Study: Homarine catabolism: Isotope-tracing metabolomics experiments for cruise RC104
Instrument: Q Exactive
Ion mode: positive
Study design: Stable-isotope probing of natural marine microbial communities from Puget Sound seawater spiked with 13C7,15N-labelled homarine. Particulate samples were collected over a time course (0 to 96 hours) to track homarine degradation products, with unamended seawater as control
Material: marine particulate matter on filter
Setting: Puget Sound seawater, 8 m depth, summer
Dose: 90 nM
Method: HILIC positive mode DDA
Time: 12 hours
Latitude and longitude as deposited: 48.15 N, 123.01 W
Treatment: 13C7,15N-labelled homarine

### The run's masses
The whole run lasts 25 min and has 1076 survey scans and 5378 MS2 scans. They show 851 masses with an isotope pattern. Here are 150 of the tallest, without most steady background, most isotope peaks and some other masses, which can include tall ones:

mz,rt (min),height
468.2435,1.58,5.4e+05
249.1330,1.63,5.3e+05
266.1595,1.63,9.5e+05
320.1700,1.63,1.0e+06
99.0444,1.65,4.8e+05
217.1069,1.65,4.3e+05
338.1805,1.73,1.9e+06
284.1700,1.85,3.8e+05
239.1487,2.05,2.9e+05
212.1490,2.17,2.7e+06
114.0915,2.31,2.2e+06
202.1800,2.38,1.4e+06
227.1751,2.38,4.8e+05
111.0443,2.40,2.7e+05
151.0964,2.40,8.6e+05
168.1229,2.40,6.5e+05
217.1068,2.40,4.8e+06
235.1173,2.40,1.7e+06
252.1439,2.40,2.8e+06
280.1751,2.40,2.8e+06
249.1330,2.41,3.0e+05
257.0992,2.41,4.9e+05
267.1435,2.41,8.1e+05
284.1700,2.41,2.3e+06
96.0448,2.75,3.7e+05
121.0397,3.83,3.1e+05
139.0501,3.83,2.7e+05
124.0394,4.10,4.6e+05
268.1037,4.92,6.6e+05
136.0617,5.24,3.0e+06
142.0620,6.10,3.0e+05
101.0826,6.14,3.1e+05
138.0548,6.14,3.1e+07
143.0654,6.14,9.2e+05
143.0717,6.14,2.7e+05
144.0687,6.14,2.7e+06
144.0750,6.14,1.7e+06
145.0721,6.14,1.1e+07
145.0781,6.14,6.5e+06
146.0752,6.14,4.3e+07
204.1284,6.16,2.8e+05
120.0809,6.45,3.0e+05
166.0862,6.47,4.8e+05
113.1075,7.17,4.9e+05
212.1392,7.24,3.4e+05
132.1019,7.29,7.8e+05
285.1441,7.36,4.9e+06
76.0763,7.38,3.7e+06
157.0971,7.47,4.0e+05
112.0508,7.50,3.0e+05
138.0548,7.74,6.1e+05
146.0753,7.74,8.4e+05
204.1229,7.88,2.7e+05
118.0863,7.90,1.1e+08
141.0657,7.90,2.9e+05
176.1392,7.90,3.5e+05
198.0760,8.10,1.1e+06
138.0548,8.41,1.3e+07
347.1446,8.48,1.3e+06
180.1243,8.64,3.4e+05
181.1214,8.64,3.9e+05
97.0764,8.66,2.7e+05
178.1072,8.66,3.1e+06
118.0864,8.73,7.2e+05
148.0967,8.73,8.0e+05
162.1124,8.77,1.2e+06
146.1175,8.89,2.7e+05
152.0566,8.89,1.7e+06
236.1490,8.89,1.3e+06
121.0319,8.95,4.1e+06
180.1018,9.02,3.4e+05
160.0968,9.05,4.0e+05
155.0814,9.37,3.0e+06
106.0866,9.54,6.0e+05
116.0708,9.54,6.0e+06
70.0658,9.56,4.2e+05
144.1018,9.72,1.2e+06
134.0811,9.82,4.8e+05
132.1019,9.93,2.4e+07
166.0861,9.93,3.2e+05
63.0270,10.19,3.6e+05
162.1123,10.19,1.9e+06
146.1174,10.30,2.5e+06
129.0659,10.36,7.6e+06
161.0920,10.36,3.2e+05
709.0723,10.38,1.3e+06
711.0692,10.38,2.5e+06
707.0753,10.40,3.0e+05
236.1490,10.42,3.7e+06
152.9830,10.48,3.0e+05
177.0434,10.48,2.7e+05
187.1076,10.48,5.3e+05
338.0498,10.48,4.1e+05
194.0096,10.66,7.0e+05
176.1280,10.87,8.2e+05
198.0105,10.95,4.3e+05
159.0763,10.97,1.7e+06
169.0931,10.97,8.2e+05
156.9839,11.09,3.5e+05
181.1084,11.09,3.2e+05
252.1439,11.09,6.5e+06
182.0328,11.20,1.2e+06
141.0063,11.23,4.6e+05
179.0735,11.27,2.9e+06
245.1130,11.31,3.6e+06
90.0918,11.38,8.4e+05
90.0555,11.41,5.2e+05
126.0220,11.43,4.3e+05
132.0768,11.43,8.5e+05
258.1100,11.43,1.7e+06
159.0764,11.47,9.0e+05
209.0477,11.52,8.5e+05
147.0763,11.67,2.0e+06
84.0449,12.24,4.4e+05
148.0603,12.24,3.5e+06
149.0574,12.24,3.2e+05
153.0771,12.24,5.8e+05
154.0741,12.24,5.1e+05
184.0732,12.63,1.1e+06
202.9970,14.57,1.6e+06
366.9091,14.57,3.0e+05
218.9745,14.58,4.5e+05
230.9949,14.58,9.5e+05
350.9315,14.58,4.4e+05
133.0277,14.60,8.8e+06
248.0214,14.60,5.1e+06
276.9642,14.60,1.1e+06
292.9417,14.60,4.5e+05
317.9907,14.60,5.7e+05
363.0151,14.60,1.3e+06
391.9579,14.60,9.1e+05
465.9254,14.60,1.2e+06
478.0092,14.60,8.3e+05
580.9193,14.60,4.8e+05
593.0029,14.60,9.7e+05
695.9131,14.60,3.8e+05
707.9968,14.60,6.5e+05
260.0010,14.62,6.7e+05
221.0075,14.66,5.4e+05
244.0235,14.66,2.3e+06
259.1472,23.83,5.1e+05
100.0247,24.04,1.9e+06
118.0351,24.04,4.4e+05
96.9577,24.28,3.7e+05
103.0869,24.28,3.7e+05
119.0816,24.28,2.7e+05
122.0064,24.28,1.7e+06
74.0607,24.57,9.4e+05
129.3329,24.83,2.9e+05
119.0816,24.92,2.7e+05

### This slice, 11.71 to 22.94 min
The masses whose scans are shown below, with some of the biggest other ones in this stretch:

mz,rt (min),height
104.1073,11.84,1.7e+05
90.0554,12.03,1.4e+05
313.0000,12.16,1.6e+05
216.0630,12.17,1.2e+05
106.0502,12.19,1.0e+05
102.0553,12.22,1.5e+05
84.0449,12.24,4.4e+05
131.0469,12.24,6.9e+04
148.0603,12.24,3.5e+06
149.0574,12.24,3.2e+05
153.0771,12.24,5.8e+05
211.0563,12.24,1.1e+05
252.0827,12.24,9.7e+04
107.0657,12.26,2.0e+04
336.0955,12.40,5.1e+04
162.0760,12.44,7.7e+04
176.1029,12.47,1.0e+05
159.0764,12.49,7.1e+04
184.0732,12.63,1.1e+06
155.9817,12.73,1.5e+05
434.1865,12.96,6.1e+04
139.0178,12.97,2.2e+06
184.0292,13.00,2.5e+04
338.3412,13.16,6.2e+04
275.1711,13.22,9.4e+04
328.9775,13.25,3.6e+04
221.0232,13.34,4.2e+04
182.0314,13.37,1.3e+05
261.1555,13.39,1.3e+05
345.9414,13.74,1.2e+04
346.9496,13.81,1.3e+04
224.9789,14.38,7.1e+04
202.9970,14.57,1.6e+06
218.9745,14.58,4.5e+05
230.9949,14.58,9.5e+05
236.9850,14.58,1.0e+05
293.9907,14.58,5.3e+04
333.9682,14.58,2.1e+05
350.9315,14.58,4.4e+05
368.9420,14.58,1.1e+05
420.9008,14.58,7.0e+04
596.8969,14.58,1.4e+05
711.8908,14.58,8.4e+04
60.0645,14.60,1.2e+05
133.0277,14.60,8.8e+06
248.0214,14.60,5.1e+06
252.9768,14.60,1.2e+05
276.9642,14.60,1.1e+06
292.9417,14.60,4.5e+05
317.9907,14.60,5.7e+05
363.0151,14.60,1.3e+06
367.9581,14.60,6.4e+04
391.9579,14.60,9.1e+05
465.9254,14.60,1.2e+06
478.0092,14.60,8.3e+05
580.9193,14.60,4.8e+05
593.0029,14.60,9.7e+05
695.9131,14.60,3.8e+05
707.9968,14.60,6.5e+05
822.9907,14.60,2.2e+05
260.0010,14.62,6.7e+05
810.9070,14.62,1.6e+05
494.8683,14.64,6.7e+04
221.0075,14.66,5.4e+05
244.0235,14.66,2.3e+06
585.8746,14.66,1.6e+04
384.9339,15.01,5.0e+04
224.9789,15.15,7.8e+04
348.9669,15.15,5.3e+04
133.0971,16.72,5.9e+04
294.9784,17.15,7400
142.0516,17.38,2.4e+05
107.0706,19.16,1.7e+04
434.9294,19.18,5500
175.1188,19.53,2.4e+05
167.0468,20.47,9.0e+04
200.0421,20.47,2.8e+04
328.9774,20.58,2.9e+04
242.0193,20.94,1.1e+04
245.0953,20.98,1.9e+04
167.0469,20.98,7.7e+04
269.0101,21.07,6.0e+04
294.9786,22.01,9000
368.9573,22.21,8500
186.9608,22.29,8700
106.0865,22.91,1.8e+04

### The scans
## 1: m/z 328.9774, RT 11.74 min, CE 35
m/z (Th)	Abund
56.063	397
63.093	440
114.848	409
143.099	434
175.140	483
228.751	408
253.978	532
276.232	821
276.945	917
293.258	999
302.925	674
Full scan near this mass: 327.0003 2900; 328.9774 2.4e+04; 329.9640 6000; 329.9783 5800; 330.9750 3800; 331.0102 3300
Likely inorganic or metal-containing ion. A better scan would help confirm this.

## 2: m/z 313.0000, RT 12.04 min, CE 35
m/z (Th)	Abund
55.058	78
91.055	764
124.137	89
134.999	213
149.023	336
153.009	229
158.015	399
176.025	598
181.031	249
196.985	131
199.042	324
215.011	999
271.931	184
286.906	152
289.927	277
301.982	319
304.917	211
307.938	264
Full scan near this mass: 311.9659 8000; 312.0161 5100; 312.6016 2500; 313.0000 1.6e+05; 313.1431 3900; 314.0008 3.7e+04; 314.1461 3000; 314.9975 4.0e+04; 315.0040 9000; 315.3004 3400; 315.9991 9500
Low-mass fragments fit 149.023 C8H5O3+, 91.055 C7H7+.

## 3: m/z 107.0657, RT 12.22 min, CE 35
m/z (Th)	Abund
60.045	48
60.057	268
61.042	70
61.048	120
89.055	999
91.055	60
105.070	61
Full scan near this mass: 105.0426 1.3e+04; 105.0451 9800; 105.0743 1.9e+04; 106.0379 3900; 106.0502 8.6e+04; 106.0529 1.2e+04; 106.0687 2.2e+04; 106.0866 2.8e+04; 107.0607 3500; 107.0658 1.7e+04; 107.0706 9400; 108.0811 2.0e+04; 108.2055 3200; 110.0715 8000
Losses from the precursor: H2O to 89.055.

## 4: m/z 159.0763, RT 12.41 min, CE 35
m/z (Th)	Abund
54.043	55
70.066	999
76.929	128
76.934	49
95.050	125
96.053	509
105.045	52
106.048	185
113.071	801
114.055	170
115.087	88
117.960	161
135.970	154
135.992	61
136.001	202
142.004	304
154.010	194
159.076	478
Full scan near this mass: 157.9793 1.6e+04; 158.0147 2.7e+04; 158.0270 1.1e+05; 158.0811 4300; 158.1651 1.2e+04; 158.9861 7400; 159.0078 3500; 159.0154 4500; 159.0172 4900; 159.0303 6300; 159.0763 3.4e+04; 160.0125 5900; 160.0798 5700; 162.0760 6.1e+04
The ion is C6H11N2O3+. Another ion of the same compound would help confirm this.
Peak assignments:
70.066 C4H8N+ loss of C2H3NO3
105.045 C6H5N2+ loss of 3 H2O
113.071 C5H9N2O+ loss of CH2O2
114.055 C5H8NO2+ loss of CH3NO
115.087 C5H11N2O+ loss of CO2
159.076 precursor

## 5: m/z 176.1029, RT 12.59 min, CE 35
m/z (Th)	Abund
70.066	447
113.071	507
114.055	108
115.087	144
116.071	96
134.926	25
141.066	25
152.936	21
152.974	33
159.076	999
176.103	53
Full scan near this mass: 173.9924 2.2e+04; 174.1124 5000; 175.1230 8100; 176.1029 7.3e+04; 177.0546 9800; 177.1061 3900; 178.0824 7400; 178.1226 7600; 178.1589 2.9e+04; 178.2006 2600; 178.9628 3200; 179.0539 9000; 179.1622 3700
[M+H]+, C6H13N3O3, NC(=O)NCCCC(N)C(=O)O, Citrulline [level 2].
Peak assignments:
70.066 C4H8N+
113.071 C5H9N2O+ loss of CH5NO2
114.055 C5H8NO2+ loss of CH6N2O
115.087 C5H11N2O+ loss of CH3NO2
116.071 C5H10NO2+ (piece *CCCC(N)C(=O)O)
141.066 C6H9N2O2+ loss of H2O + NH3
159.076 C6H11N2O3+ loss of NH3
176.103 precursor

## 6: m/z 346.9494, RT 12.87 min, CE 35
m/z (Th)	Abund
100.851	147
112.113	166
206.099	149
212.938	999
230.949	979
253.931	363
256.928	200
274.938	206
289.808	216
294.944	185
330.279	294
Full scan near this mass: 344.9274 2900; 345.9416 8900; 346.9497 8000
Likely inorganic or metal-containing ion.

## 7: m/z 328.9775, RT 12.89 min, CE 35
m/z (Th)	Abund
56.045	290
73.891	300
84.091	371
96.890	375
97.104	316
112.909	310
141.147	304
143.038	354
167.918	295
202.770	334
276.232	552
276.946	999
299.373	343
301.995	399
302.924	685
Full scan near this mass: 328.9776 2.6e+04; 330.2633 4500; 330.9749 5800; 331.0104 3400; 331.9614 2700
Likely inorganic or metal-containing ion. A better scan would help confirm this.

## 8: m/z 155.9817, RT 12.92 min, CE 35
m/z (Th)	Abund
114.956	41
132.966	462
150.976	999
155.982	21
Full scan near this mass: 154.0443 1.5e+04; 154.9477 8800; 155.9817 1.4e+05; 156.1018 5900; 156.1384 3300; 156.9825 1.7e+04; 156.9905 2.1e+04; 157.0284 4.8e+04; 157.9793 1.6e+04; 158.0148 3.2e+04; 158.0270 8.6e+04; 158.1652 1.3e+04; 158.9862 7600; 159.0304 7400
Likely inorganic or metal-containing ion.

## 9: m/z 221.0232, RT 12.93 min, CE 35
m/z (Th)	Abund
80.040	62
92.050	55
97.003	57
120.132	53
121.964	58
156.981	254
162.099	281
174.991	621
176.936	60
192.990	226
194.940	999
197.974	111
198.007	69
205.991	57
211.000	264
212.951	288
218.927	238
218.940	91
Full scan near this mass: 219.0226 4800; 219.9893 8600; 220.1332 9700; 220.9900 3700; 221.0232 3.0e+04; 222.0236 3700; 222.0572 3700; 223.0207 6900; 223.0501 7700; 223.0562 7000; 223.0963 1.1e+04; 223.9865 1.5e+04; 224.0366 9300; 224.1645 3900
Likely inorganic or metal-containing ion.

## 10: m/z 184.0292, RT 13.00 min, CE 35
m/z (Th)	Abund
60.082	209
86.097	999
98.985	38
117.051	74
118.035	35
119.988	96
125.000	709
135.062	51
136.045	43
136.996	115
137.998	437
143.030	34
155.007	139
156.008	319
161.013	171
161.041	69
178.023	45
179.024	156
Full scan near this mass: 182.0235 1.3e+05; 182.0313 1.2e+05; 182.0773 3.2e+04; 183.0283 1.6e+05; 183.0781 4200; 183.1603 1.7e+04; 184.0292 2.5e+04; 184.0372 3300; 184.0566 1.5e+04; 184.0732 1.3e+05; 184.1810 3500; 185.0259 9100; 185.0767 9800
Probably not a sample metabolite as such: iron adduct ion, FeC6H12N2O+. A better scan would help confirm this. The spectrum may be mixed.

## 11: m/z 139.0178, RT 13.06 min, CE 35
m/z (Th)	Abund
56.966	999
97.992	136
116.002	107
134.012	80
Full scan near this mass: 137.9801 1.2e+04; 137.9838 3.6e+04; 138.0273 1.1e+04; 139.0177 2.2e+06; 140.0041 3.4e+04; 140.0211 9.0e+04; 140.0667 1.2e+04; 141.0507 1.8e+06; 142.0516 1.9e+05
Probably not a sample metabolite as such: calcium adduct ion, CaC4H7N2O+. A better scan would help confirm this.

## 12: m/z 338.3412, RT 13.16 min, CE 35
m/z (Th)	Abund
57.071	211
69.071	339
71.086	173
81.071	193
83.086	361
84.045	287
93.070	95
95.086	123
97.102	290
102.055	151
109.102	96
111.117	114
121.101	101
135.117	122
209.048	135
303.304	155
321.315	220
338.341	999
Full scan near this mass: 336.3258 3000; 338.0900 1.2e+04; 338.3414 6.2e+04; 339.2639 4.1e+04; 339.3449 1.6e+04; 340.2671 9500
The ion is C22H44NO+.
Peak assignments:
57.071 C4H9+
69.071 C5H9+
71.086 C5H11+
81.071 C6H9+
83.086 C6H11+
84.045 C4H6NO+
93.070 C7H9+
95.086 C7H11+
97.102 C7H13+
109.102 C8H13+
111.117 C8H15+
121.101 C9H13+
135.117 C10H15+
338.341 precursor

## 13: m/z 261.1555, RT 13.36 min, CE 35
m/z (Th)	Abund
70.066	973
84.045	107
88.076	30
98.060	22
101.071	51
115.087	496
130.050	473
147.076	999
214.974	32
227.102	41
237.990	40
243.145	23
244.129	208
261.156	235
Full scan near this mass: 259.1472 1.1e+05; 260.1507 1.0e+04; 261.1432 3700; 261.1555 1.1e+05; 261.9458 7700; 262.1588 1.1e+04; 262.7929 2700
C10H21N4O4+; most likely C10H20N4O4 as [M+H]+. No structure assigned.
Peak assignments:
70.066 C4H8N+
84.045 C4H6NO+
101.071 C4H9N2O+
115.087 C5H11N2O+
130.050 C5H8NO3+
147.076 C5H11N2O3+
244.129 C10H18N3O4+ loss of NH3
261.156 precursor
Ranked candidates for C10H20N4O4 [M+H]+:
0.16 NCCCC(N)C(=O)NC(CCC(N)=O)C(=O)O (in silico)
0.84 none of these

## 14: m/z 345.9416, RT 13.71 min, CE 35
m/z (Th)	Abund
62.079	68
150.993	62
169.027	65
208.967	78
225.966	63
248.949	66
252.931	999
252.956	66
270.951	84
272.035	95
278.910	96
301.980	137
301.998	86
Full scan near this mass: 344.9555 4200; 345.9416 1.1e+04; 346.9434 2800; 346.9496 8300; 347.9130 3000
Likely inorganic or metal-containing ion.

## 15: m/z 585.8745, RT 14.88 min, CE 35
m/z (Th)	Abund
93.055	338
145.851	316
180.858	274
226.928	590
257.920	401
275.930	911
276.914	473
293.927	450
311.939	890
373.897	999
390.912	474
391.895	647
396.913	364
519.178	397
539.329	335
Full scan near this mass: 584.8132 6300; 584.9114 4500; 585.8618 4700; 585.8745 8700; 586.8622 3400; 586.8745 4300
Likely inorganic or metal-containing ion.

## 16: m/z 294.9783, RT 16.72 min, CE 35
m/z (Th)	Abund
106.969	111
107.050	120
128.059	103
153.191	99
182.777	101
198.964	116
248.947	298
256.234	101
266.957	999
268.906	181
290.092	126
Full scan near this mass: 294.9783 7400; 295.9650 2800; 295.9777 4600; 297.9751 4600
Likely inorganic or metal-containing ion.

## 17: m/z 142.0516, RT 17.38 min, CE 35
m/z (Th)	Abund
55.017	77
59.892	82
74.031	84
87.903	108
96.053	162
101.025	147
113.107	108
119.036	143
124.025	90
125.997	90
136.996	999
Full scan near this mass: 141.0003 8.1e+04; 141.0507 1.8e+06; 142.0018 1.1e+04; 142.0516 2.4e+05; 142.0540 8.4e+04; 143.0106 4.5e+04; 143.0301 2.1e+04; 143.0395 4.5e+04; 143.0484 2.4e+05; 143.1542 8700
Unassigned.

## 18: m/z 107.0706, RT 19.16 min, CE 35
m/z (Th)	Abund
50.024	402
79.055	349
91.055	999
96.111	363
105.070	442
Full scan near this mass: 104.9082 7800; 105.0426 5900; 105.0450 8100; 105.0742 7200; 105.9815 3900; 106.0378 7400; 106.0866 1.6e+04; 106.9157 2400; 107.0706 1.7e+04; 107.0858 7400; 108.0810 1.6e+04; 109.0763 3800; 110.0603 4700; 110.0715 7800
Tentative composition C4H11O3+. The call may need more than this one scan. Some main peaks are unassigned, so the spectrum may be mixed.

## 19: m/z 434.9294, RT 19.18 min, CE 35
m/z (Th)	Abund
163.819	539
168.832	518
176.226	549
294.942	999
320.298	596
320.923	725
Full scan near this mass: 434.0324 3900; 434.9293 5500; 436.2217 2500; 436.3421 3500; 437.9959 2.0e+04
Likely inorganic or metal-containing ion.

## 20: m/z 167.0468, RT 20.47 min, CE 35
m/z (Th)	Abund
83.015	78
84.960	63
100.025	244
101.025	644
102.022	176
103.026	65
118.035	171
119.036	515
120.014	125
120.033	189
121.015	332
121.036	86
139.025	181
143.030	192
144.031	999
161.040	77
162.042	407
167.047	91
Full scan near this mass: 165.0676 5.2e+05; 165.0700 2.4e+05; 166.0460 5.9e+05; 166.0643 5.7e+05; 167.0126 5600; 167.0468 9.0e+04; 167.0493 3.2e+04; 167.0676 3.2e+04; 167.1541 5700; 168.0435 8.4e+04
No confident match or formula. The spectrum may be mixed.

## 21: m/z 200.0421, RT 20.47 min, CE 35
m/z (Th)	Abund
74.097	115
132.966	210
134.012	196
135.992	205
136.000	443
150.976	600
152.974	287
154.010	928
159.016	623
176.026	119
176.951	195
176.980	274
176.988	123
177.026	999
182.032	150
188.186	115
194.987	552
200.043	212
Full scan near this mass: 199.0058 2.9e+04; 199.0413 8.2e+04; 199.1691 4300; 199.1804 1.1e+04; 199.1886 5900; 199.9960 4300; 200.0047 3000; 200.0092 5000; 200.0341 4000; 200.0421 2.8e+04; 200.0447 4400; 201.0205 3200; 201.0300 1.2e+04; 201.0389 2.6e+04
Losses from the precursor: H2O to 182.032.

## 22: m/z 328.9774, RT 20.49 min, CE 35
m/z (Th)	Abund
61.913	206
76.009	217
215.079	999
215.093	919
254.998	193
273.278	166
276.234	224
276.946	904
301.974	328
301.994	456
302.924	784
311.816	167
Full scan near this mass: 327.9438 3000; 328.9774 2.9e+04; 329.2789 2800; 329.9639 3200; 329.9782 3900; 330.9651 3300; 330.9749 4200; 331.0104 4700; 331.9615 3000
Likely inorganic or metal-containing ion. A better scan would help confirm this.

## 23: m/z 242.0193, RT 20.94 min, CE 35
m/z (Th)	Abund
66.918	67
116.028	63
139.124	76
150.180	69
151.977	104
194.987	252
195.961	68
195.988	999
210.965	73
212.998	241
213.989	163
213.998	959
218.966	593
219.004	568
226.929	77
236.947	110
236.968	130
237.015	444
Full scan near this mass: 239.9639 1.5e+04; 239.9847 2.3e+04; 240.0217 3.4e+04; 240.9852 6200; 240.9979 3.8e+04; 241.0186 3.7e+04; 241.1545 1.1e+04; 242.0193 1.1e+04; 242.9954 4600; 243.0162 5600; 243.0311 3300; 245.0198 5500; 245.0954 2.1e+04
Losses from the precursor: C2H4 to 213.989.

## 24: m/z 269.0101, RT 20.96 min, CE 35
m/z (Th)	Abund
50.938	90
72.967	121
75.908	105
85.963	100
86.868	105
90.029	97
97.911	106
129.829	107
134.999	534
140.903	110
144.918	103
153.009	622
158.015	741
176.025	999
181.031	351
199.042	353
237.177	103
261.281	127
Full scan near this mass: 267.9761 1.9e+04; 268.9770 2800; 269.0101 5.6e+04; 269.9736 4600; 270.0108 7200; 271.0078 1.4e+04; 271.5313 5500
Likely metal adduct ion.

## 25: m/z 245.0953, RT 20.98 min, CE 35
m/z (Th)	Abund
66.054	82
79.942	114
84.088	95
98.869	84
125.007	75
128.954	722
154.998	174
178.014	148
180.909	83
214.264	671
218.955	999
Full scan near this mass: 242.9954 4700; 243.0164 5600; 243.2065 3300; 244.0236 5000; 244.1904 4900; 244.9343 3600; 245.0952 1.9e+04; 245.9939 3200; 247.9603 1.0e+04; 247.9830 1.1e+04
The ion is C10H17N2O3S+. Another ion of the same compound would help confirm this. Some main peaks are unassigned, so the spectrum may be mixed.

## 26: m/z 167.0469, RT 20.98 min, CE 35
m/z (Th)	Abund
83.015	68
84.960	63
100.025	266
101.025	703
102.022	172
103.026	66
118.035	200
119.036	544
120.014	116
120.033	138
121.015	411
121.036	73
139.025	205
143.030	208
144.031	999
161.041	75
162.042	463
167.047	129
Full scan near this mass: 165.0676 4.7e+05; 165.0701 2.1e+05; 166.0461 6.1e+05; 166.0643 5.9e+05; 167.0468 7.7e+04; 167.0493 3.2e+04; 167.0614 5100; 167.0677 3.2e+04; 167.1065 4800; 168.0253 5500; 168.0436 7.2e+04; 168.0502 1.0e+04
No confident match or formula. The spectrum may be mixed.

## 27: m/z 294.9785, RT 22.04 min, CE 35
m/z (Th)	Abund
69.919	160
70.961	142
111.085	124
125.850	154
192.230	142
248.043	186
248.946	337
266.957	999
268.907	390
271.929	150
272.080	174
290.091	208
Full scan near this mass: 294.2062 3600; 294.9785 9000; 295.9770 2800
Likely inorganic or metal-containing ion.

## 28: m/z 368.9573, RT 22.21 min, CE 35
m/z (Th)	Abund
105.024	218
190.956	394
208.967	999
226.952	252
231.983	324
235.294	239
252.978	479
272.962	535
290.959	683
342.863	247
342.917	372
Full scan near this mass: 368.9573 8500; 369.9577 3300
Likely inorganic or metal-containing ion.

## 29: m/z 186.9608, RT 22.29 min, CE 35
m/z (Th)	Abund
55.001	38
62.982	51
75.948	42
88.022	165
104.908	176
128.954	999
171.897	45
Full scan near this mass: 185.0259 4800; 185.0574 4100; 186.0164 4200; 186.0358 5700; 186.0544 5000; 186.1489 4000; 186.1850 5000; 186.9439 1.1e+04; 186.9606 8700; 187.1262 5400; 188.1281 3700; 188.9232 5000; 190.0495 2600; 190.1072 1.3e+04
Likely inorganic or metal-containing ion. The spectrum may be mixed.

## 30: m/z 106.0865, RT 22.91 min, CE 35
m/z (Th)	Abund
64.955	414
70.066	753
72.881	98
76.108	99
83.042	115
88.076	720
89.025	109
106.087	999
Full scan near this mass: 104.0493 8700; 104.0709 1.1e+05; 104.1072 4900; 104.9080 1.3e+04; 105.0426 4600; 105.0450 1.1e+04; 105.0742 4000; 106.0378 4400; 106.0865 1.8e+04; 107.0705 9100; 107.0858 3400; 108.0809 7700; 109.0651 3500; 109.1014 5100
The ion is C4H12NO2+. Another ion of the same compound would help confirm this.
Peak assignments:
70.066 C4H8N+ loss of 2 H2O
88.076 C4H10NO+ loss of H2O
106.087 precursor

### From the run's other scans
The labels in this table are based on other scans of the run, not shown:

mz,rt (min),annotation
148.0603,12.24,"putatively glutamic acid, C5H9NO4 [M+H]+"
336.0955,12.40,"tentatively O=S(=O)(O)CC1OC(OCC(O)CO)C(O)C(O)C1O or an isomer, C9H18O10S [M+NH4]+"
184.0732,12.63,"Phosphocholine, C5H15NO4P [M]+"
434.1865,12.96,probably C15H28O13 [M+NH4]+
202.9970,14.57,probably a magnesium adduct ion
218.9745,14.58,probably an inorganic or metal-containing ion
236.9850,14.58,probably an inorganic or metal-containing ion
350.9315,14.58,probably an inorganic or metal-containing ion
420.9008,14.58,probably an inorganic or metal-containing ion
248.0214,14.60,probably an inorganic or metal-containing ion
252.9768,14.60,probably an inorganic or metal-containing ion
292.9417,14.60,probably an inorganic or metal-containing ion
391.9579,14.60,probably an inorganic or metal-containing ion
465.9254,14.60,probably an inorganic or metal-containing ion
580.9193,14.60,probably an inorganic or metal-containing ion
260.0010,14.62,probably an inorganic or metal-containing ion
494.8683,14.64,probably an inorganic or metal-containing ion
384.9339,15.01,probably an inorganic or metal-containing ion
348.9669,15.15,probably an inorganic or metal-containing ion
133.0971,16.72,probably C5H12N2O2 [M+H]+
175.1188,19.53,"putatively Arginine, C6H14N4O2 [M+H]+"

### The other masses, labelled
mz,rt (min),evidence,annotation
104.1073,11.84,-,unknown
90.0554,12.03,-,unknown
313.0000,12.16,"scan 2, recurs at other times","unknown (perhaps background, or a peak's tail)"
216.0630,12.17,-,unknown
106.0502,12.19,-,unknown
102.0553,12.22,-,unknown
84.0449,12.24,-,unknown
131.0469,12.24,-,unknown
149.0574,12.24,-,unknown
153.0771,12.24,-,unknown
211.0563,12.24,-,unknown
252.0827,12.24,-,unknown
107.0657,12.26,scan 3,unknown
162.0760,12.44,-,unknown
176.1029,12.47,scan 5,"putatively Citrulline, C6H13N3O3 [M+H]+"
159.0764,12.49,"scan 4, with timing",probably [M+H-NH3]+ of the molecule that gives 176.1029 (putatively Citrulline)
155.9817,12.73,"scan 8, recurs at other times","probably an inorganic or metal-containing ion (perhaps background, or a peak's tail)"
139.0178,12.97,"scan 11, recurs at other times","probably a calcium adduct ion (perhaps background, or a peak's tail)"
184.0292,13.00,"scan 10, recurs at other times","probably an iron adduct ion (perhaps background, or a peak's tail)"
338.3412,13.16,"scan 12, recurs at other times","C22H44NO+ (perhaps background, or a peak's tail)"
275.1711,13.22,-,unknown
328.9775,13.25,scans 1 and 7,probably an inorganic or metal-containing ion
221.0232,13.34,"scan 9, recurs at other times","probably an inorganic or metal-containing ion (perhaps background, or a peak's tail)"
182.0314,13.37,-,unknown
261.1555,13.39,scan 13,probably C10H20N4O4 [M+H]+
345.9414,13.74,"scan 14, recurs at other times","probably an inorganic or metal-containing ion (perhaps background, or a peak's tail)"
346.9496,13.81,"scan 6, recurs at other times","probably an inorganic or metal-containing ion (perhaps background, or a peak's tail)"
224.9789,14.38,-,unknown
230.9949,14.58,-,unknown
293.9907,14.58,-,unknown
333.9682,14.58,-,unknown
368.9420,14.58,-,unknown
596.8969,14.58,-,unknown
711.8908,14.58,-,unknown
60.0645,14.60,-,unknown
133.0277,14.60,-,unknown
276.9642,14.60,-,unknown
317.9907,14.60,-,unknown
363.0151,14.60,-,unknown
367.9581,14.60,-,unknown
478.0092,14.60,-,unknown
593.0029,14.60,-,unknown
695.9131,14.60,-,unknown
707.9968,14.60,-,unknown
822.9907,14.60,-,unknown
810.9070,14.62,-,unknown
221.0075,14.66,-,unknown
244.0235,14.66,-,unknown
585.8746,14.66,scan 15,probably an inorganic or metal-containing ion
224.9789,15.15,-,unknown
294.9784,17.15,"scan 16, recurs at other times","probably an inorganic or metal-containing ion (perhaps background, or a peak's tail)"
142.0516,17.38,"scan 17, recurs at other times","unknown (perhaps background, or a peak's tail)"
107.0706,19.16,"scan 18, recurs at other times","tentatively C4H11O3+ (the spectrum may be mixed) (perhaps background, or a peak's tail)"
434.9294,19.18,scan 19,probably an inorganic or metal-containing ion
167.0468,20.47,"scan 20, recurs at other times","unknown (perhaps background, or a peak's tail)"
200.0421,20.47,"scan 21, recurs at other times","unknown (perhaps background, or a peak's tail)"
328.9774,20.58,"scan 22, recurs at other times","probably an inorganic or metal-containing ion (perhaps background, or a peak's tail)"
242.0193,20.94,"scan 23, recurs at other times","unknown (perhaps background, or a peak's tail)"
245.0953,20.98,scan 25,probably C10H17N2O3S+ (the spectrum may be mixed)
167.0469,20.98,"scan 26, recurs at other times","unknown (perhaps background, or a peak's tail)"
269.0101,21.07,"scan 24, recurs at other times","probably a metal adduct ion (perhaps background, or a peak's tail)"
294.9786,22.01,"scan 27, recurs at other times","probably an inorganic or metal-containing ion (perhaps background, or a peak's tail)"
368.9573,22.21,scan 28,probably an inorganic or metal-containing ion
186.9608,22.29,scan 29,probably an inorganic or metal-containing ion
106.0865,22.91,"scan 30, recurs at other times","probably C4H12NO2+ (perhaps background, or a peak's tail)"

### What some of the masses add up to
- At 12.47 min, 2 masses probably come from one molecule, putatively Citrulline (C6H13N3O3): 176.1029 [M+H]+ and 159.0764 [M+H-NH3]+.